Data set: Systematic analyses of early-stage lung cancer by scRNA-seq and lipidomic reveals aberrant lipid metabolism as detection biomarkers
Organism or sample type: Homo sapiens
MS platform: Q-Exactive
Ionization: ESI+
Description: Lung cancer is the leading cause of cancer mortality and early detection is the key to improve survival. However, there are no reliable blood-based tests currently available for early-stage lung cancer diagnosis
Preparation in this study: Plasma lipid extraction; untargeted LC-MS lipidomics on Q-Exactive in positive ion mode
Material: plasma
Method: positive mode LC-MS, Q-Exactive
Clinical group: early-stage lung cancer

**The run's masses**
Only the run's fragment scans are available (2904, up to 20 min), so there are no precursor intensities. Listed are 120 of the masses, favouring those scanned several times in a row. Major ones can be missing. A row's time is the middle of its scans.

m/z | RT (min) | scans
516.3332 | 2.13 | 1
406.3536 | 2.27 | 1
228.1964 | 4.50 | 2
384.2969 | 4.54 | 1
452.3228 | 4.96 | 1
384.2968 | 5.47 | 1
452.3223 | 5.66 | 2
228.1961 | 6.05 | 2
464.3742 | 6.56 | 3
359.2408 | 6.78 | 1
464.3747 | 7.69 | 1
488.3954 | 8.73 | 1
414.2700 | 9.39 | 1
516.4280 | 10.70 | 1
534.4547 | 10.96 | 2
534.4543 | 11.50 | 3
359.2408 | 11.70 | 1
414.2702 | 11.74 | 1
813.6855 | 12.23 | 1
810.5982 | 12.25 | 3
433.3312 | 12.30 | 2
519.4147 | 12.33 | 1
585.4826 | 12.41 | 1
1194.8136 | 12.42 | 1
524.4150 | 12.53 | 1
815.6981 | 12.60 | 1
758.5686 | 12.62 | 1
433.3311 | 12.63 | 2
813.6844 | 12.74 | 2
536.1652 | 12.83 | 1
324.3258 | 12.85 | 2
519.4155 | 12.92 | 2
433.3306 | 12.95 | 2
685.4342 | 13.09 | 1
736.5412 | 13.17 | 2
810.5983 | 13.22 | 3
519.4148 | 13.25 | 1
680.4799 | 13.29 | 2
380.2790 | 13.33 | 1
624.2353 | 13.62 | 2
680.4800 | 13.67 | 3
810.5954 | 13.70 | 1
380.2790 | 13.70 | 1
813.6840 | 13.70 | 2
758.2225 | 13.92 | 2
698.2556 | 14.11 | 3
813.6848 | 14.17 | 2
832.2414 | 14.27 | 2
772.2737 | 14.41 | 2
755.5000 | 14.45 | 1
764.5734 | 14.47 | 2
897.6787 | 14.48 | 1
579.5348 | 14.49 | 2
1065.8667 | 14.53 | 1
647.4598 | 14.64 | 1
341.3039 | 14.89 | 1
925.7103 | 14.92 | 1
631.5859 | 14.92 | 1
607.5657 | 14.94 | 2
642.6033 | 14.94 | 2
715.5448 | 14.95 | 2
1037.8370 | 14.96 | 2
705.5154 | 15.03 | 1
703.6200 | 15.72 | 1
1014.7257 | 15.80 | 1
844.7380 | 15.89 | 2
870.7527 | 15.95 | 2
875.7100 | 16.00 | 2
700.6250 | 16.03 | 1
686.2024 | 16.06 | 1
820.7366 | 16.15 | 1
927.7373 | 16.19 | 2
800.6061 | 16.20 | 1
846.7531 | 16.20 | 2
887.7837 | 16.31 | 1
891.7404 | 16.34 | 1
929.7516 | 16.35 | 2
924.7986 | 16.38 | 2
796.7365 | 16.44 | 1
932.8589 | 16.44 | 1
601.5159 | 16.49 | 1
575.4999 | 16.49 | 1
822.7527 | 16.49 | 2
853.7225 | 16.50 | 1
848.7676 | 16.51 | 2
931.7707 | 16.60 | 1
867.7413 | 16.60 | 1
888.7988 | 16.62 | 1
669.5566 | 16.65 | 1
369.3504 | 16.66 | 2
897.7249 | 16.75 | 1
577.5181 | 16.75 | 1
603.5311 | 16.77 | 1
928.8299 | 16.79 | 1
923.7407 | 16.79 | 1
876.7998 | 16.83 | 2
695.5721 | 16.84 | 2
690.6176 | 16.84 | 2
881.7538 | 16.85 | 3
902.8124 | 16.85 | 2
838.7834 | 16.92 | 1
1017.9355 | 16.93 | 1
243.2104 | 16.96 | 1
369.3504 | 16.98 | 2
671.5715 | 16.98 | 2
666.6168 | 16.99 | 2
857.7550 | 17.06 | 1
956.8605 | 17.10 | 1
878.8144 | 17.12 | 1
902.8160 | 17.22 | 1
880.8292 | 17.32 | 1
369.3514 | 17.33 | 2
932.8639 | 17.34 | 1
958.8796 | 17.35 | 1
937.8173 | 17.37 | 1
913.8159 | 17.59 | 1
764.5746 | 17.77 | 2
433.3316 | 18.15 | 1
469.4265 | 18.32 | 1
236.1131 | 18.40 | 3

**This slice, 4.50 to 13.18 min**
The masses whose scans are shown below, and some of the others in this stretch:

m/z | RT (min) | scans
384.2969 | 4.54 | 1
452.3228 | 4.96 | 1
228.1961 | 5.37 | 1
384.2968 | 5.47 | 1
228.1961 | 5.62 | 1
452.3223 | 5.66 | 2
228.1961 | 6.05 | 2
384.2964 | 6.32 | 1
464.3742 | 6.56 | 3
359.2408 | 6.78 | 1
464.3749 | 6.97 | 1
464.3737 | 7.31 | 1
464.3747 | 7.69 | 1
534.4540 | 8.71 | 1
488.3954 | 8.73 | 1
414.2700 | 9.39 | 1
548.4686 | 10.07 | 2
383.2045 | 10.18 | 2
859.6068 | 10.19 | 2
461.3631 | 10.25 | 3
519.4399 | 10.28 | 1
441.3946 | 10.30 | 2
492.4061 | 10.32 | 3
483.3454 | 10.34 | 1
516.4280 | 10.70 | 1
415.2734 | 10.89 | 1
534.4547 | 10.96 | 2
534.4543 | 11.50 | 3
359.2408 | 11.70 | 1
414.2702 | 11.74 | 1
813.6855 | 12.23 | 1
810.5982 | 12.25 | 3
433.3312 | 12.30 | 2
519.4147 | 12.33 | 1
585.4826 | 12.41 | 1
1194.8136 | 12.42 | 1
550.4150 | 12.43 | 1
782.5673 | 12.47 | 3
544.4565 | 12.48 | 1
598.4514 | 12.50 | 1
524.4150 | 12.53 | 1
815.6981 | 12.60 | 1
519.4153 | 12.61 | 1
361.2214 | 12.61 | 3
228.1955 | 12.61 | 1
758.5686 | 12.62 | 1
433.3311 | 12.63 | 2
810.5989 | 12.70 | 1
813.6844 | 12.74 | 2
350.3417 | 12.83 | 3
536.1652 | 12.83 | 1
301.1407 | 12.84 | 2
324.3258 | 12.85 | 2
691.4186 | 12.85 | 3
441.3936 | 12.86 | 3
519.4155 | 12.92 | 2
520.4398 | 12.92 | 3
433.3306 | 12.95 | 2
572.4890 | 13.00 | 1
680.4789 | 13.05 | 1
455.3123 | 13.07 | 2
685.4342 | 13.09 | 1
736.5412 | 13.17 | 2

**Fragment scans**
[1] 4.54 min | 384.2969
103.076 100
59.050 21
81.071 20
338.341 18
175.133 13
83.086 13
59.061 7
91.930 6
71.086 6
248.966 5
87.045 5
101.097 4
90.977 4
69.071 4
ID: Fragments with one fitting formula: 83.086 C6H11+, 81.071 C6H9+, 71.086 C5H11+, 59.061 C2H7N2+, 59.050 C3H7O+. Formula candidates: C19H38N5O3+, score 0.15.

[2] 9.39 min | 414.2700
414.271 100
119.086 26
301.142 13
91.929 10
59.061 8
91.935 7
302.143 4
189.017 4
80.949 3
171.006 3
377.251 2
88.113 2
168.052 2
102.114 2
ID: Tentatively Diisooctyl phthalate, CC(C)CCCCCOC(=O)c1ccccc1C(=O)OCCCCCC(C)C or a related isomer (C24H38O4, [M+Na]+). (p = 0.55) Likely class: Benzene and substituted derivatives. The selected precursor is its M+1 isotope peak.

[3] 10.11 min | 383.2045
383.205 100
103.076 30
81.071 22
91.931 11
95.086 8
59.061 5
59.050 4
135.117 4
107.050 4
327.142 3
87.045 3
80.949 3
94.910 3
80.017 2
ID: Likely Tributyl citrate, CCCCOC(=O)CC(O)(CC(=O)OCCCC)C(=O)OCCCC (C18H32O7, [M+Na]+). (p = 0.73). Likely class: Carboxylic acids and derivatives. This ion alone may not settle the call.
Assigned peaks:
m/z 383.205 C18H32NaO7+ precursor
m/z 327.142 C14H24NaO7+ (C4H8 lost)
m/z 135.117 C10H15+
m/z 107.050 C7H7O+
m/z 103.076 C5H11O2+ (*C(=O)OCCCC)
m/z 95.086 C7H11+
m/z 87.045 C4H7O2+
m/z 81.071 C6H9+
m/z 59.050 C3H7O+

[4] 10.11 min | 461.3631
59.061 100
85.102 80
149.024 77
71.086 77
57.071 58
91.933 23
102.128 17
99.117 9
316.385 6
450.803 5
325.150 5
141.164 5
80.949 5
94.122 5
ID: Ion formula C29H49O4+; adduct and structure open. (p = 1.00). Likely class: Benzene and substituted derivatives.
Assigned peaks:
m/z 149.024 C8H5O3+
m/z 141.164 C10H21+
m/z 99.117 C7H15+
m/z 85.102 C6H13+
m/z 71.086 C5H11+
m/z 57.071 C4H9+

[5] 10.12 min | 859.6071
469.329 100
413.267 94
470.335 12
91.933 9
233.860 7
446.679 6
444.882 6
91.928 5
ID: Best ion formula, uncertain: C52H84NaO8+. This ion alone may not settle the call. (p = 0.69)

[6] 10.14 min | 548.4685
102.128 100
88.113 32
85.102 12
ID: Fragments with one fitting formula: 102.128 C6H16N+, 88.113 C5H14N+, 85.102 C6H13+.

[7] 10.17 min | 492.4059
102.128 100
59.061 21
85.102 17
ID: Best ion formula, uncertain: C30H54NO4+. (p = 0.81).
Assigned peaks:
m/z 85.102 C6H13+

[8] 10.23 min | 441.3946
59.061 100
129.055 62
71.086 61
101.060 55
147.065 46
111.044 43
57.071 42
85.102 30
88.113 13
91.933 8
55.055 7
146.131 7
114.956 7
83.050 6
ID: C27H53O4+; most likely C27H52O4 as [M+H]+. No structure assigned. (p = 0.90).
Assigned peaks:
m/z 147.065 C6H11O4+
m/z 129.055 C6H9O3+
m/z 111.044 C6H7O2+
m/z 101.060 C5H9O2+
m/z 85.102 C6H13+
m/z 83.050 C5H7O+
m/z 71.086 C5H11+
m/z 57.071 C4H9+
m/z 55.055 C4H7+
Chance of each structure for C27H52O4 [M+H]+:
CCCCCCCCCCCCCOC(=O)CCCCC(=O)OCCCCCCCC (in silico): 0.14
none of these: 0.86

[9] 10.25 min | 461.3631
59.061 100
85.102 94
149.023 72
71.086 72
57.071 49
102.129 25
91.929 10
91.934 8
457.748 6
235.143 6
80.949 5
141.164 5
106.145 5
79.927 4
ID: Ion formula C29H49O4+; adduct and structure open. (p = 1.00). Likely class: Benzene and substituted derivatives.
Assigned peaks:
m/z 149.023 C8H5O3+
m/z 141.164 C10H21+
m/z 85.102 C6H13+
m/z 71.086 C5H11+
m/z 57.071 C4H9+

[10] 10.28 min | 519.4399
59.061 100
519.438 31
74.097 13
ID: Ion formula C31H60NaO4+; adduct and structure open. This ion alone may not settle the call. Much of the strong signal is not assigned to this ion.

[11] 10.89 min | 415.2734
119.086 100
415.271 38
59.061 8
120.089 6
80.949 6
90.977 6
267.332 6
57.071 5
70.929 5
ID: Fragments with one fitting formula: 119.086 C9H11+, 59.061 C2H7N2+, 57.071 C4H9+.

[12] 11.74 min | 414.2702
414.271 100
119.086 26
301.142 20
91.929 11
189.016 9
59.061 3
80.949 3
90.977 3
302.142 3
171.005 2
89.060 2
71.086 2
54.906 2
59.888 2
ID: Best ion formula, uncertain: C18H40NO9+. The call may need more than this one scan.

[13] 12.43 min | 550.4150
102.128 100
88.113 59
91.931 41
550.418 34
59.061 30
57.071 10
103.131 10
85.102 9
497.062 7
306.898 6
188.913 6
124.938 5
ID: Fragments with one fitting formula: 102.128 C6H16N+, 88.113 C5H14N+, 85.102 C6H13+, 59.061 C2H7N2+, 57.071 C4H9+.

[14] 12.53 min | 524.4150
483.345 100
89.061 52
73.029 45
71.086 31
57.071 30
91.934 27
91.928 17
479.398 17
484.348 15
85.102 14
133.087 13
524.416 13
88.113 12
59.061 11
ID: Best ion formula, uncertain: C27H58NO8+. The call may need more than this one scan. (p = 0.53).
Assigned peaks:
m/z 524.416 C27H58NO8+ precursor
m/z 479.398 C26H55O7+ (CH3NO lost)
m/z 85.102 C6H13+
m/z 73.029 C3H5O2+
m/z 71.086 C5H11+
m/z 57.071 C4H9+

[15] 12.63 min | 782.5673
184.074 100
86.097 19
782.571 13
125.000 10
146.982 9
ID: Ion formula C42H82NNaO8P+; adduct and structure open. (p = 0.95).
Assigned peaks:
m/z 782.571 C42H82NNaO8P+ precursor
m/z 146.982 C2H5NaO4P+
m/z 86.097 C5H12N+

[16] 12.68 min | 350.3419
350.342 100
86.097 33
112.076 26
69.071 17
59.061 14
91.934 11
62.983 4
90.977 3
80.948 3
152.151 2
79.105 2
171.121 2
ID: C23H44NO+; most likely C23H43NO as [M+H]+. No structure assigned. (p = 0.87).
Assigned peaks:
m/z 350.342 C23H44NO+ precursor
m/z 112.076 C6H10NO+
m/z 86.097 C5H12N+
m/z 69.071 C5H9+

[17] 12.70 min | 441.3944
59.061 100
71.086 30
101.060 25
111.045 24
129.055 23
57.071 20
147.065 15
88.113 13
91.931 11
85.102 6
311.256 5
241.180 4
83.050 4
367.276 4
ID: C27H53O4+; most likely C27H52O4 as [M+H]+. No structure assigned. (p = 0.90).
Assigned peaks:
m/z 311.256 C19H35O3+
m/z 241.180 C14H25O3+
m/z 147.065 C6H11O4+
m/z 129.055 C6H9O3+
m/z 111.045 C6H7O2+
m/z 101.060 C5H9O2+
m/z 85.102 C6H13+
m/z 83.050 C5H7O+
m/z 71.086 C5H11+
m/z 57.071 C4H9+
Chance of each structure for C27H52O4 [M+H]+:
CCCCCCCCCCCCCOC(=O)CCCCC(=O)OCCCCCCCC (in silico): 0.14
none of these: 0.86

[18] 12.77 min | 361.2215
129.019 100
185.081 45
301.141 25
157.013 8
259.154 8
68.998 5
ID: Likely Tributyl citrate, CCCCOC(=O)CC(O)(CC(=O)OCCCC)C(=O)OCCCC or a close isomer (C18H32O7, [M+H]+). (p = 0.89). Likely class: Carboxylic acids and derivatives.
Assigned peaks:
m/z 259.154 C13H23O5+
m/z 185.081 C9H13O4+
m/z 157.013 C6H5O5+
m/z 129.019 C5H5O4+
m/z 68.998 C3HO2+
Chance of each structure for C18H32O7 [M+H]+:
Tributyl citrate, CCCCOC(=O)CC(O)(CC(=O)OCCCC)C(=O)OCCCC: 0.44
tris(2-methylpropyl) 2-hydroxypropane-1,2,3-tricarboxylate, CC(C)COC(=O)CC(O)(CC(=O)OCC(C)C)C(=O)OCC(C)C: 0.05
none of these: 0.51

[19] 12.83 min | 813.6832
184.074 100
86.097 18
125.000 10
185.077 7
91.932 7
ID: sphingomyelin; SM 42:2;O2; C47H93N2O6P; [M+H]+. Only the total of carbons and double bonds is known.
Assigned peaks:
m/z 184.074 C5H15NO4P+
m/z 125.000 C2H6O4P+
m/z 86.097 C5H12N+

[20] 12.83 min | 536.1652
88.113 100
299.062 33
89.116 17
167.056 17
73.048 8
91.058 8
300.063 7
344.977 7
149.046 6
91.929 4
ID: Likely siloxane background ion. (p = 0.95)

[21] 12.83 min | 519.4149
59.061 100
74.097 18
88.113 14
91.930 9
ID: Formula candidates: C31H55N2O4+, score 0.54. If right, neutral C31H54N2O4, [M+H]+. Under C31H55N2O4+: peaks explained: 88.113 C5H14N+, 74.097 C4H12N+, 59.061 C2H7N2+.

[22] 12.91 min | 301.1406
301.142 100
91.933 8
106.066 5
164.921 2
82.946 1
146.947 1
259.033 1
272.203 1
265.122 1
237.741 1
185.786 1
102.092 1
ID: Mass differences fit 2 H2O to 265.122. Fragments with one fitting formula: 106.066 C7H8N+.

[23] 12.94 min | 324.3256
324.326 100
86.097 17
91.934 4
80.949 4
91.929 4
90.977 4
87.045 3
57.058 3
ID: Tentatively 1-piperidin-1-ylhexadecan-1-one, CCCCCCCCCCCCCCCC(=O)N1CCCCC1 or a related isomer (C21H41NO, [M+H]+). (p = 0.50).
Assigned peaks:
m/z 324.326 C21H42NO+ precursor
m/z 86.097 C5H12N+
Chance of each structure for C21H41NO [M+H]+:
1-piperidin-1-ylhexadecan-1-one, CCCCCCCCCCCCCCCC(=O)N1CCCCC1: 0.27
none of these: 0.73

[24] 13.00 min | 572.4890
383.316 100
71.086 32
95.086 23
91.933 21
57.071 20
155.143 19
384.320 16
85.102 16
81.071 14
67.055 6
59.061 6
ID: Level 3: TG 30:0 | C33H62O6 | [M+NH4]+. Only the total of carbons and double bonds is known.
Assigned peaks:
m/z 383.316 C23H43O4+
m/z 155.143 C10H19O+
m/z 95.086 C7H11+
m/z 85.102 C6H13+
m/z 81.071 C6H9+
m/z 71.086 C5H11+
m/z 67.055 C5H7+
m/z 57.071 C4H9+

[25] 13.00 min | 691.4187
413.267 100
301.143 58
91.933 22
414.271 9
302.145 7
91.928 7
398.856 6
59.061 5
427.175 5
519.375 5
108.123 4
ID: C40H60NaO8+; most likely C40H60O8 as [M+Na]+. No structure assigned. This scan alone may not settle the call. (p = 0.76).
Chance of each structure for C40H60O8 [M+Na]+:
CCC(C)C(=O)c1c(O)c(CC=C(C)C)c(O)c(C(CCCCC(C)C)c2c(O)c(CC=C(C)C)c(O)c(C(O)C(C)CC)c2O)c1O (in silico): 0.12
none of these: 0.88

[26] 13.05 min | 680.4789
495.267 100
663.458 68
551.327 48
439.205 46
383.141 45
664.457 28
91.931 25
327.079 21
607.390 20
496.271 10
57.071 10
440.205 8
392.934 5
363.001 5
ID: Likely Tris(2,4-di-tert-butylphenyl)phosphate, CC(C)(C)c1ccc(OP(=O)(Oc2ccc(C(C)(C)C)cc2C(C)(C)C)Oc2ccc(C(C)(C)C)cc2C(C)(C)C)c(C(C)(C)C)c1 (C42H63O4P, [M+NH4]+). (p = 0.84).
Assigned peaks:
m/z 663.458 C42H64O4P+ (NH3 lost)
m/z 607.390 C38H56O4P+ (C4H11N lost)
m/z 551.327 C34H48O4P+
m/z 495.267 C30H40O4P+
m/z 439.205 C26H32O4P+
m/z 383.141 C22H24O4P+
m/z 57.071 C4H9+ (*C(C)(C)C)
Chance of each structure for C42H63O4P [M+NH4]+:
Tris(2,4-di-tert-butylphenyl)phosphate, CC(C)(C)c1ccc(OP(=O)(Oc2ccc(C(C)(C)C)cc2C(C)(C)C)Oc2ccc(C(C)(C)C)cc2C(C)(C)C)c(C(C)(C)C)c1: 0.84
none of these: 0.16

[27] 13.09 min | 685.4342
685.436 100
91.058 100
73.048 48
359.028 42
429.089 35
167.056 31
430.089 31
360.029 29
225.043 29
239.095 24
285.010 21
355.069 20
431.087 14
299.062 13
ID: Elutes with scan 26, and together they fit one molecule, C42H63O4P, as [M+NH4]+ there and [M+Na]+ here. Without that clue: Likely siloxane background ion. (p = 0.95)

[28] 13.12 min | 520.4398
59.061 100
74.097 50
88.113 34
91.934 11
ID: Fragments with one fitting formula: 88.113 C5H14N+, 74.097 C4H12N+, 59.061 C2H7N2+.

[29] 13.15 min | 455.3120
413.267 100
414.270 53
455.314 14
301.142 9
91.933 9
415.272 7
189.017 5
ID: Best ion formula, uncertain: C27H44NaO4+. (p = 0.58).
Assigned peaks:
m/z 455.314 C27H44NaO4+ precursor
m/z 413.267 C24H38NaO4+ (C3H6 lost)
m/z 301.142 C16H22NaO4+
m/z 189.017 C8H6NaO4+
Chance of each structure for C27H44O4 [M+Na]+:
1-O-hexadecyl 2-O-propan-2-yl benzene-1,2-dicarboxylate, CCCCCCCCCCCCCCCCOC(=O)c1ccccc1C(=O)OC(C)C: 0.29
none of these: 0.71

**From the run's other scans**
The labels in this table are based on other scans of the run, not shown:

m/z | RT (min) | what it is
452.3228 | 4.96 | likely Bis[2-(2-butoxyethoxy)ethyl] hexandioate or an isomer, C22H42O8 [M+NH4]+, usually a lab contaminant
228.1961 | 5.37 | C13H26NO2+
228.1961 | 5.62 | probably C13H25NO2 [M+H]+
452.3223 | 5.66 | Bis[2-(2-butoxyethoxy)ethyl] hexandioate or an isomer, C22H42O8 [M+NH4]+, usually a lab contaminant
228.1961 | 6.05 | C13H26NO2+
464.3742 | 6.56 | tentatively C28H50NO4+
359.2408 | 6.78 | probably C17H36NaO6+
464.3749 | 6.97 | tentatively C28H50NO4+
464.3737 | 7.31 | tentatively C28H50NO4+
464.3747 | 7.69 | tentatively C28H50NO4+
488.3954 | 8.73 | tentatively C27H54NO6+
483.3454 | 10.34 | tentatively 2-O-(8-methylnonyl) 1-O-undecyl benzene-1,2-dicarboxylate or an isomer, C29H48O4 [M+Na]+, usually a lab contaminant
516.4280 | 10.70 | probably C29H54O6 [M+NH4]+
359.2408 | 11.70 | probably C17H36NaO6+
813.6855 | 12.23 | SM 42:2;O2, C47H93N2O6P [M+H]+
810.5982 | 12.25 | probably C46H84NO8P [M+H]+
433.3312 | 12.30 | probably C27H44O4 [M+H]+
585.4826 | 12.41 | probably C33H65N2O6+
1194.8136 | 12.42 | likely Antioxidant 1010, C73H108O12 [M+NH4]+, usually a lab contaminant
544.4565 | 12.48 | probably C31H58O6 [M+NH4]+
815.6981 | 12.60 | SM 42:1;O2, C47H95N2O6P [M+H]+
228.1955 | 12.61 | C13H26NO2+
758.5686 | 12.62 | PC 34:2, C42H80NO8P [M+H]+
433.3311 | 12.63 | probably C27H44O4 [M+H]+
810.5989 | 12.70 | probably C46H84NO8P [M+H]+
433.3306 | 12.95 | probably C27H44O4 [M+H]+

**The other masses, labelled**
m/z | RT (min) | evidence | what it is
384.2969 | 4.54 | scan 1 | not assigned
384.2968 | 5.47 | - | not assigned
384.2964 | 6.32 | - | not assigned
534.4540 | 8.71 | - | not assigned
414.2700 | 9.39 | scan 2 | perhaps an isotope peak of C24H38NaO4+
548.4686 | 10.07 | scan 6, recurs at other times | not assigned (perhaps background, or a peak's tail)
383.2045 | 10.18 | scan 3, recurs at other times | likely Tributyl citrate, C18H32O7 [M+Na]+, usually a lab contaminant (perhaps background, or a peak's tail)
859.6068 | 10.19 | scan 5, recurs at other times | tentatively C52H84NaO8+ (perhaps background, or a peak's tail)
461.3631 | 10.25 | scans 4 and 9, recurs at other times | C29H49O4+ (perhaps background, or a peak's tail)
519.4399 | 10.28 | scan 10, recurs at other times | probably C31H60NaO4+ (the spectrum may be mixed) (perhaps background, or a peak's tail)
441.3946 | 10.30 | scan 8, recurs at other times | probably C27H52O4 [M+H]+ (perhaps background, or a peak's tail)
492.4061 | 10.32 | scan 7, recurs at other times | tentatively C30H54NO4+ (perhaps background, or a peak's tail)
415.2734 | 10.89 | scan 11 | not assigned
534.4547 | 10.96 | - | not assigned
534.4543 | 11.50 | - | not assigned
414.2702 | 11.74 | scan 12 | tentatively C18H40NO9+
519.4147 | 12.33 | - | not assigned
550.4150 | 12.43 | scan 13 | not assigned
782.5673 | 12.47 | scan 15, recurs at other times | C42H82NNaO8P+ (perhaps background, or a peak's tail)
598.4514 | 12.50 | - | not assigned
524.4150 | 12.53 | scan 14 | tentatively C27H58NO8+
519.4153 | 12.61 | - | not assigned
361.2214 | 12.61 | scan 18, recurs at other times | likely Tributyl citrate or an isomer, C18H32O7 [M+H]+, usually a lab contaminant (perhaps background, or a peak's tail)
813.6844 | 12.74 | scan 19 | SM 42:2;O2, C47H93N2O6P [M+H]+
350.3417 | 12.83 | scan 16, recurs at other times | probably C23H43NO [M+H]+ (perhaps background, or a peak's tail)
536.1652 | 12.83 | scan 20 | probably a siloxane background ion
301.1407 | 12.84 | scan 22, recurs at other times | not assigned (perhaps background, or a peak's tail)
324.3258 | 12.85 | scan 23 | tentatively 1-piperidin-1-ylhexadecan-1-one or an isomer, C21H41NO [M+H]+
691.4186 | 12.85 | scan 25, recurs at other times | probably C40H60O8 [M+Na]+ (perhaps background, or a peak's tail)
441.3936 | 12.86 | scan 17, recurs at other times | probably C27H52O4 [M+H]+ (perhaps background, or a peak's tail)
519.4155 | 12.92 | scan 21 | not assigned
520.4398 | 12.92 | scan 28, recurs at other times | not assigned (perhaps background, or a peak's tail)
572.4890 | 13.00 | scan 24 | TG 30:0, C33H62O6 [M+NH4]+
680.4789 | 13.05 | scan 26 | likely Tris(2,4-di-tert-butylphenyl)phosphate, C42H63O4P [M+NH4]+, usually a lab contaminant
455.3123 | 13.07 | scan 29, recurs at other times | tentatively C27H44NaO4+ (perhaps background, or a peak's tail)
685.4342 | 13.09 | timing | probably [M+Na]+ of the molecule that gives 680.4789 (likely Tris(2,4-di-tert-butylphenyl)phosphate), usually a lab contaminant
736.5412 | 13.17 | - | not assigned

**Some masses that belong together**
- At 13.05 min, 2 masses probably come from one molecule, likely Tris(2,4-di-tert-butylphenyl)phosphate (C42H63O4P), usually a lab contaminant: 680.4789 [M+NH4]+ and 685.4342 [M+Na]+.